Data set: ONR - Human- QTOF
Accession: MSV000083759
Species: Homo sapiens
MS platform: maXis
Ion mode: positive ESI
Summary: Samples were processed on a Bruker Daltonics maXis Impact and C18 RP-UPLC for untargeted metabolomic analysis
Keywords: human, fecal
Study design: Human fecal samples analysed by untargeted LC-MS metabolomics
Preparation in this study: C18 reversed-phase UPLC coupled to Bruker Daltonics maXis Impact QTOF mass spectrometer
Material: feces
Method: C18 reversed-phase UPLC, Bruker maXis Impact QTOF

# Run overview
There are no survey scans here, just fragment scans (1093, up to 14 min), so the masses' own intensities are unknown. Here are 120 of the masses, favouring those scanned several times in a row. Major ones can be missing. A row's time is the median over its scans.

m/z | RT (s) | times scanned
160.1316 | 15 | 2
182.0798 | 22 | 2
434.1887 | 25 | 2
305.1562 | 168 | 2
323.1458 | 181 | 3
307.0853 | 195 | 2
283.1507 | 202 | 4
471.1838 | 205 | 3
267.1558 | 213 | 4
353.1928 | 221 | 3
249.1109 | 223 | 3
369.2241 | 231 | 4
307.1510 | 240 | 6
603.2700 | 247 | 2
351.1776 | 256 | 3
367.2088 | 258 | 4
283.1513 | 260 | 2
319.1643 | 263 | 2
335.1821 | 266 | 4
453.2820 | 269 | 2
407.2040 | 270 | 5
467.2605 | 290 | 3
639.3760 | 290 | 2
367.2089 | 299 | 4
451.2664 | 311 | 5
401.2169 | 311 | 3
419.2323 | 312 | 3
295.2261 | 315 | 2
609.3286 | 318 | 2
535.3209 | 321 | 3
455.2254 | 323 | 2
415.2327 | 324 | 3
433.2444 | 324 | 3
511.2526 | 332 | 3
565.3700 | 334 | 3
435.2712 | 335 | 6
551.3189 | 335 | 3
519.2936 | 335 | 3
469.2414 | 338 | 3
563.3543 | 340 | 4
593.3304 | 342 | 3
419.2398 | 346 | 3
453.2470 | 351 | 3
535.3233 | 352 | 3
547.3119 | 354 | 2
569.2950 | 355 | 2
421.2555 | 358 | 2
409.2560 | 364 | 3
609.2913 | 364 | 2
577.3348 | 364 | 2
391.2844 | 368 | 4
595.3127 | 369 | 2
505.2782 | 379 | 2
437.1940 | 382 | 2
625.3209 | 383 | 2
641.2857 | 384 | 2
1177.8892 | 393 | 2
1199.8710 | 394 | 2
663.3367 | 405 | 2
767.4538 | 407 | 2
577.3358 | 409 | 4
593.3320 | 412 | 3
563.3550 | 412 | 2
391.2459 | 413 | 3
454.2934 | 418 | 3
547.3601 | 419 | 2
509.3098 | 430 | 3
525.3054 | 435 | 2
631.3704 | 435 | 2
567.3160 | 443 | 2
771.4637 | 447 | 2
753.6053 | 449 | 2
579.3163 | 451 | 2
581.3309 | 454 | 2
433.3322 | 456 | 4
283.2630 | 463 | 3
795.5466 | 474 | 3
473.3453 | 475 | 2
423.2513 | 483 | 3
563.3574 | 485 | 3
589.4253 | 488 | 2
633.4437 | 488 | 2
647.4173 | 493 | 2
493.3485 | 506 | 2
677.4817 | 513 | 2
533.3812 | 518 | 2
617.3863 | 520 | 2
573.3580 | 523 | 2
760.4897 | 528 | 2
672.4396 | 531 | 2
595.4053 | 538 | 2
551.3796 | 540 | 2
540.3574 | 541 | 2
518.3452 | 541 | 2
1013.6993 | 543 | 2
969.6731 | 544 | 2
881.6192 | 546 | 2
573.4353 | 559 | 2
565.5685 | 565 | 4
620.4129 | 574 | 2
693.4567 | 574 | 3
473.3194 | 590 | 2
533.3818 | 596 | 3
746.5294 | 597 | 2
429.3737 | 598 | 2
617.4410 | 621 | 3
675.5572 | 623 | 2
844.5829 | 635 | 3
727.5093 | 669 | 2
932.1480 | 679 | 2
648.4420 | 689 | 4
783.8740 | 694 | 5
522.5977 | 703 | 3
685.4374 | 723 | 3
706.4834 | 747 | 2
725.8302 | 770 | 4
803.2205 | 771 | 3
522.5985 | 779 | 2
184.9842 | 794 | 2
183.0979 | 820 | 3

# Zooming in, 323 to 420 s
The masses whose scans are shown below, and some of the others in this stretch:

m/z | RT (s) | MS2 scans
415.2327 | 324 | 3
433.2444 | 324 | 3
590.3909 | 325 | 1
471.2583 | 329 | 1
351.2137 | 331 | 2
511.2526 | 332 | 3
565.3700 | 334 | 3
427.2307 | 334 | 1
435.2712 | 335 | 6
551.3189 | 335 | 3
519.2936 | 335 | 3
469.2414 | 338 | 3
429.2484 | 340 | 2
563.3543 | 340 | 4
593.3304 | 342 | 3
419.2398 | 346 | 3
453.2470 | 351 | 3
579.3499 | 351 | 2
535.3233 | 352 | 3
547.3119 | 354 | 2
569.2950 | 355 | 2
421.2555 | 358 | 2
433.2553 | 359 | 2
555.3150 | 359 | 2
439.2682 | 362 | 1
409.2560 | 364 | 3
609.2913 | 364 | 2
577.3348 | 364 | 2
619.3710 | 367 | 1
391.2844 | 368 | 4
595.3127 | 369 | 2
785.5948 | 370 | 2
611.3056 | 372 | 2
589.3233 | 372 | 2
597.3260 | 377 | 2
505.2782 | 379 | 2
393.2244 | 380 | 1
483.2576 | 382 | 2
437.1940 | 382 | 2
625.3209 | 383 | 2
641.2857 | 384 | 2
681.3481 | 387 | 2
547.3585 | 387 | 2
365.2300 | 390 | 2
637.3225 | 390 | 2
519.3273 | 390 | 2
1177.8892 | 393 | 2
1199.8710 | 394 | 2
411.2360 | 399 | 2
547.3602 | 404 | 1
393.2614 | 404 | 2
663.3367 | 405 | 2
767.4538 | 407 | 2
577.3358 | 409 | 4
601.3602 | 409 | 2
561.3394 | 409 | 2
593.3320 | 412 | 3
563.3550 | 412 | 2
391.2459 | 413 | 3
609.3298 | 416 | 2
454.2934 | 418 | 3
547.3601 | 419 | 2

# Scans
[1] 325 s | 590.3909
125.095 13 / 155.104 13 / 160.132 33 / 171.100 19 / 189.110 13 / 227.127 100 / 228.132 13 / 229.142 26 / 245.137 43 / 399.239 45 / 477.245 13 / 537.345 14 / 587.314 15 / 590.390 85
No confident match or formula.

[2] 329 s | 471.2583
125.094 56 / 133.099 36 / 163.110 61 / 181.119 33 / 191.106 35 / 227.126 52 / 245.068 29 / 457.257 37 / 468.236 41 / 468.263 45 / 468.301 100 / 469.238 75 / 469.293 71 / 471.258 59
No annotation.

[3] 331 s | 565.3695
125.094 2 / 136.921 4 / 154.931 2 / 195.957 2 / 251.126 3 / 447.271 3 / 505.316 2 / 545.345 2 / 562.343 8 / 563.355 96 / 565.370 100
Ranked ion formulas (unconfirmed): C32H53O8+, score 0.11.

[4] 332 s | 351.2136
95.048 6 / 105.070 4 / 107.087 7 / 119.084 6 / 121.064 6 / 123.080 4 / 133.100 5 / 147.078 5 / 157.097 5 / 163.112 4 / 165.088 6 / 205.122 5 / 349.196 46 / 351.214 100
Ion formula probably C20H31O5+. A better scan would help confirm this.

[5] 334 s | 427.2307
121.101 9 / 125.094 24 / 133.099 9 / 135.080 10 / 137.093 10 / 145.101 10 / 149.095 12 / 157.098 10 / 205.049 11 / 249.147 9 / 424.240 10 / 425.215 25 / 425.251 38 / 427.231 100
Small ions: 145.101 C11H13+, 121.101 C9H13+.

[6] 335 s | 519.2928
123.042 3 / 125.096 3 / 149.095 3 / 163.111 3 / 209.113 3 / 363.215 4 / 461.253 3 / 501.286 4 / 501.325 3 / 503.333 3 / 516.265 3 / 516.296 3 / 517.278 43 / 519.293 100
Ion formula probably C27H44NaO8+. A better scan would help confirm this.

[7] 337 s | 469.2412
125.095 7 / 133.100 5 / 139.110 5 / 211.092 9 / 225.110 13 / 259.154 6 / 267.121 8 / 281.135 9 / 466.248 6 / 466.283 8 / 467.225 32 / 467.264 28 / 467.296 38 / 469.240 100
Composition C22H38NaO9+; not identified further.

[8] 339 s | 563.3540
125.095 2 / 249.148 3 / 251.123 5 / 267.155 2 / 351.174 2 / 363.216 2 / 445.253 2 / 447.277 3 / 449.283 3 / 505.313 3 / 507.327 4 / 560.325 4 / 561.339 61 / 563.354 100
Ion formula probably C30H52NaO8+. A better scan would help confirm this.

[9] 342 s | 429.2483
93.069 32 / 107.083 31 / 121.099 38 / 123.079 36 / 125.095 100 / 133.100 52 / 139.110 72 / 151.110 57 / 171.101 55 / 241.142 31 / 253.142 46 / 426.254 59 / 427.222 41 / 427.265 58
Ion C22H37O8+, likely [M+H]+ of C22H36O8; structure open.
Peaks: 93.069: C7H9+; 121.099: C9H13+; 123.079: C8H11O+; 125.095: C8H13O+; 133.100: C10H13+; 139.110: C9H15O+; 151.110: C10H15O+; 171.101: C9H15O3+; 241.142: C13H21O4+ loss of C9H16O4; 253.142: C14H21O4+ loss of C8H16O4

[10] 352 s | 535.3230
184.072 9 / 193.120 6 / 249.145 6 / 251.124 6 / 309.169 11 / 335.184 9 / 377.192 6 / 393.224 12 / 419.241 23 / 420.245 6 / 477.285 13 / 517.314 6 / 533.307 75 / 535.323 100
Ranked ion formulas (unconfirmed): C30H47O8+, score 0.49; C28H48NaO8+, score 0.11.

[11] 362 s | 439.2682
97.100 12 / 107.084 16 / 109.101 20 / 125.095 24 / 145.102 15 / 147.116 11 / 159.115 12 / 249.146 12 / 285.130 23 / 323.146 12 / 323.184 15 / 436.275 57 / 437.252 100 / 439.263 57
Ion formula probably C22H40NaO7+. This ion alone may not settle the call.
Peaks: 97.100: C7H13+; 107.084: C8H11+; 109.101: C8H13+; 125.095: C8H13O+; 145.102: C11H13+; 147.116: C11H15+; 159.115: C12H15+; 249.146: C13H22NaO3+ loss of C9H18O4; 323.146: C15H24NaO6+ loss of C7H16O; 439.263: C22H40NaO7+ (precursor)

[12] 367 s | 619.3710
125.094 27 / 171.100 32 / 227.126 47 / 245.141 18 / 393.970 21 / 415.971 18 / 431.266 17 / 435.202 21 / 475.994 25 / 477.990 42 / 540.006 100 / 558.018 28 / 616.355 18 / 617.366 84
No confident match or formula.

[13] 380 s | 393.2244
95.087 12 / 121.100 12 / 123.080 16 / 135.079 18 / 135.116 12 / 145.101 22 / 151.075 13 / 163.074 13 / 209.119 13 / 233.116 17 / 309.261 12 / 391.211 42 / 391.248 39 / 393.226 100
Small ions: 145.101 C11H13+.

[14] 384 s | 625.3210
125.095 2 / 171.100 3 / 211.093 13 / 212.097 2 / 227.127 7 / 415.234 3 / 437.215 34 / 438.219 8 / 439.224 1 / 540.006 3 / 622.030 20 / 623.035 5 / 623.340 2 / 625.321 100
Ion formula probably C30H50NaO12+.
Peaks: 125.095: C8H13O+; 171.100: C9H15O3+; 227.127: C12H19O4+; 415.234: C21H35O8+; 625.321: C30H50NaO12+ (precursor)

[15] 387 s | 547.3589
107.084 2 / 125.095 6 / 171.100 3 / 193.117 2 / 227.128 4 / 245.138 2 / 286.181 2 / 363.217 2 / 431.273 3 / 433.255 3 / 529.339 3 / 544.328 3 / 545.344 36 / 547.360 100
Ion formula probably C30H52NaO7+. A better scan would help confirm this.

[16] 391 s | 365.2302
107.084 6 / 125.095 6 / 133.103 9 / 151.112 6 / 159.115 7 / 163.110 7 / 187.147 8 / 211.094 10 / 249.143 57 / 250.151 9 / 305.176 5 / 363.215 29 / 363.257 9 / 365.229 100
Small ions: 151.112 C10H15O+. Ranked ion formulas (unconfirmed): C19H34NaO5+, score 0.11.

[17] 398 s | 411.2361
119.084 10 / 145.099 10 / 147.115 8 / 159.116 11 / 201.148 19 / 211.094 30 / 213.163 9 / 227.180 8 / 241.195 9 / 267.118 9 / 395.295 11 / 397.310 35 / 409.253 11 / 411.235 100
Composition C20H36NaO7+; not identified further.
Peaks: 119.084: C9H11+; 159.116: C12H15+; 201.148: C11H21O3+; 213.163: C16H21+; 227.180: C17H23+; 241.195: C18H25+; 267.118: C12H20NaO5+ loss of C8H16O2; 411.235: C20H36NaO7+ (precursor)

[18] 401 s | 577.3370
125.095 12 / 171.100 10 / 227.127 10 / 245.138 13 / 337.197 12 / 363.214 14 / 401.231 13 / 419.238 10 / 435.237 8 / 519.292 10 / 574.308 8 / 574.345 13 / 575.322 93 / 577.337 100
Ranked ion formulas (unconfirmed): C32H49O9+, score 0.18.

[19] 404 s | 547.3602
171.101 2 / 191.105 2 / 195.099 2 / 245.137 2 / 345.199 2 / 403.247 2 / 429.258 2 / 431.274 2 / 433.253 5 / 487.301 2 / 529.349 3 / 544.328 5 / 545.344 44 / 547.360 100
Ion formula probably C30H52NaO7+. A better scan would help confirm this.

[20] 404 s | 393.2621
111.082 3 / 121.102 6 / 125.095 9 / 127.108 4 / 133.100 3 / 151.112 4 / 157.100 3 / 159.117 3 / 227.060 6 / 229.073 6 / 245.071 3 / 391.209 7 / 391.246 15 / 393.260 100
Ion formula probably C23H37O5+.

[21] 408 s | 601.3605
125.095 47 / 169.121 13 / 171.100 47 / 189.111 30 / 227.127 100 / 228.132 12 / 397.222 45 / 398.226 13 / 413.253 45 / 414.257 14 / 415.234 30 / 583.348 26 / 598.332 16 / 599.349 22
Losses from the precursor: H2O to 583.348. Ranked ion formulas (unconfirmed): C31H53O11+, score 0.58. The first would be C31H52O11 as [M+H]+. Under C31H53O11+: fragments: 583.348 C31H51O10+, 415.234 C21H35O8+, 413.253 C22H37O7+, 397.222 C21H33O7+, 227.127 C12H19O4+, 189.111 C9H17O4+, 171.100 C9H15O3+, 169.121 C10H17O2+, 125.095 C8H13O+.

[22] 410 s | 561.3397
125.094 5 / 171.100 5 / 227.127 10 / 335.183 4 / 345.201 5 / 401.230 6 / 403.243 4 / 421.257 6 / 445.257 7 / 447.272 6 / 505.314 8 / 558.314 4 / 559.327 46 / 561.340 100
Ranked ion formulas (unconfirmed): C32H49O8+, score 0.72. Under C32H49O8+: assigned ions: 505.314 C29H45O7+, 447.272 C26H39O6+, 445.257 C26H37O6+, 421.257 C24H37O6+, 403.243 C24H35O5+, 401.230 C24H33O5+, 345.201 C21H29O4+, 335.183 C19H27O5+, 227.127 C12H19O4+, 171.100 C9H15O3+, 125.094 C8H13O+.

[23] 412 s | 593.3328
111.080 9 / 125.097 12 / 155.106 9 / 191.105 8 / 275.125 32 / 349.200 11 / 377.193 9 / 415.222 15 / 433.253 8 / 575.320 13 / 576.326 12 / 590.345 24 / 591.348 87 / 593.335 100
Losses from the precursor: H2O to 575.320. Small ions: 125.097 C8H13O+.

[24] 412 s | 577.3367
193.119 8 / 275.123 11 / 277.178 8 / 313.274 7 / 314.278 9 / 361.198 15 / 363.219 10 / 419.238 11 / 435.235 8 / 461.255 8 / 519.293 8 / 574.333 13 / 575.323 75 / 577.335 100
Ranked ion formulas (unconfirmed): C33H45N4O5+, score 0.08.

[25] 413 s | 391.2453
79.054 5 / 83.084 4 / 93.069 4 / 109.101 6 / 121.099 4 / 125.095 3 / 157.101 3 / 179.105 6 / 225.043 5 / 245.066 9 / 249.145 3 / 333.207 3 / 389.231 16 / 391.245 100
Ion formula probably C21H36NaO5+. A better scan would help confirm this.
Peaks: 79.054: C6H7+; 83.084: C6H11+; 93.069: C7H9+; 109.101: C8H13+; 125.095: C8H13O+; 157.101: C12H13+; 179.105: C11H15O2+; 391.245: C21H36NaO5+ (precursor)

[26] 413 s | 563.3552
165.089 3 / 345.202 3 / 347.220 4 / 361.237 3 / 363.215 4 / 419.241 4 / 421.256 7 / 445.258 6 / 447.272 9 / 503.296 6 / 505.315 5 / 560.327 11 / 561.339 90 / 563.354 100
Ranked ion formulas (unconfirmed): C32H51O8+, score 0.21.

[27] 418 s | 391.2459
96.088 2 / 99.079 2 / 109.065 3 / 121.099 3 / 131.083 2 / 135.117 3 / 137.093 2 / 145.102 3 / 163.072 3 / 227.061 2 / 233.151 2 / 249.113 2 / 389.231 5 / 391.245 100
Ion formula probably C21H36NaO5+. A better scan would help confirm this.
Peaks: 99.079: C6H11O+; 109.065: C7H9O+; 135.117: C10H15+; 137.093: C7H14NaO+; 145.102: C11H13+; 163.072: C8H12NaO2+; 391.245: C21H36NaO5+ (precursor)

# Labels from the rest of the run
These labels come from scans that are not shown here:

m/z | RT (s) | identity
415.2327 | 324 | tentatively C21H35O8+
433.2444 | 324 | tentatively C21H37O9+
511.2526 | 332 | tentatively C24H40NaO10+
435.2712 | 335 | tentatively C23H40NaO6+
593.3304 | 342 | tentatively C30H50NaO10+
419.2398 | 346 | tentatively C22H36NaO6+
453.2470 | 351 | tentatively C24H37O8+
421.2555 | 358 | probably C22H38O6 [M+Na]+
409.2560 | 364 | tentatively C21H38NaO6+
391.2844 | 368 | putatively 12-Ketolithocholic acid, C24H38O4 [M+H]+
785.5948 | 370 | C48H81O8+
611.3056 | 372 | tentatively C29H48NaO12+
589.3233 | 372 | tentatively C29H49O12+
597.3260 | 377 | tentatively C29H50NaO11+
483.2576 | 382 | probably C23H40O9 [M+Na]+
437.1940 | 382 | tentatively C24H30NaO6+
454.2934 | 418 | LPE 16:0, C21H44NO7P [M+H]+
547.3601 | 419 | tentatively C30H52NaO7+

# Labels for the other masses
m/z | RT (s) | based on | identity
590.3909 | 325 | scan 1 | not assigned
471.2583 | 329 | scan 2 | not assigned
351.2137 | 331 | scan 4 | tentatively C20H31O5+
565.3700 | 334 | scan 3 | not assigned
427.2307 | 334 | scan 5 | not assigned
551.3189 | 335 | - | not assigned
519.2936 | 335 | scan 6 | tentatively C27H44NaO8+
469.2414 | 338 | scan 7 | probably C22H38NaO9+
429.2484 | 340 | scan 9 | probably C22H36O8 [M+H]+
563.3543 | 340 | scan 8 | tentatively C30H52NaO8+
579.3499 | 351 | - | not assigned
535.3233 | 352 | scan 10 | not assigned
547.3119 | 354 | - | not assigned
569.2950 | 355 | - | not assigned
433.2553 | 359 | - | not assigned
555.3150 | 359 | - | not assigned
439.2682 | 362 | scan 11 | tentatively C22H40NaO7+
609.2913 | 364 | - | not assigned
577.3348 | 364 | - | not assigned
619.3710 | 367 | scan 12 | not assigned
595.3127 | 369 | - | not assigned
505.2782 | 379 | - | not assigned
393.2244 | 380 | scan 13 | not assigned
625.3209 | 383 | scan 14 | tentatively C30H50NaO12+
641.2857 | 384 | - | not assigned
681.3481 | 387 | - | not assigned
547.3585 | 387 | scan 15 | tentatively C30H52NaO7+
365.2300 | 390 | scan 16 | not assigned
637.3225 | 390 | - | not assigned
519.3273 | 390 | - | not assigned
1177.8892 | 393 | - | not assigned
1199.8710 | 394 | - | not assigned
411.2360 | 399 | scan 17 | C20H36NaO7+
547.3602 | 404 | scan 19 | tentatively C30H52NaO7+
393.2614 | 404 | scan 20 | tentatively C23H37O5+
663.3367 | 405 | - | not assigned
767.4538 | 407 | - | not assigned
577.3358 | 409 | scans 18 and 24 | not assigned
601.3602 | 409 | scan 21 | not assigned
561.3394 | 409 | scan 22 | not assigned
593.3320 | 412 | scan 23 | not assigned
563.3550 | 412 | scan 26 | not assigned
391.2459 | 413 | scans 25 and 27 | tentatively C21H36NaO5+
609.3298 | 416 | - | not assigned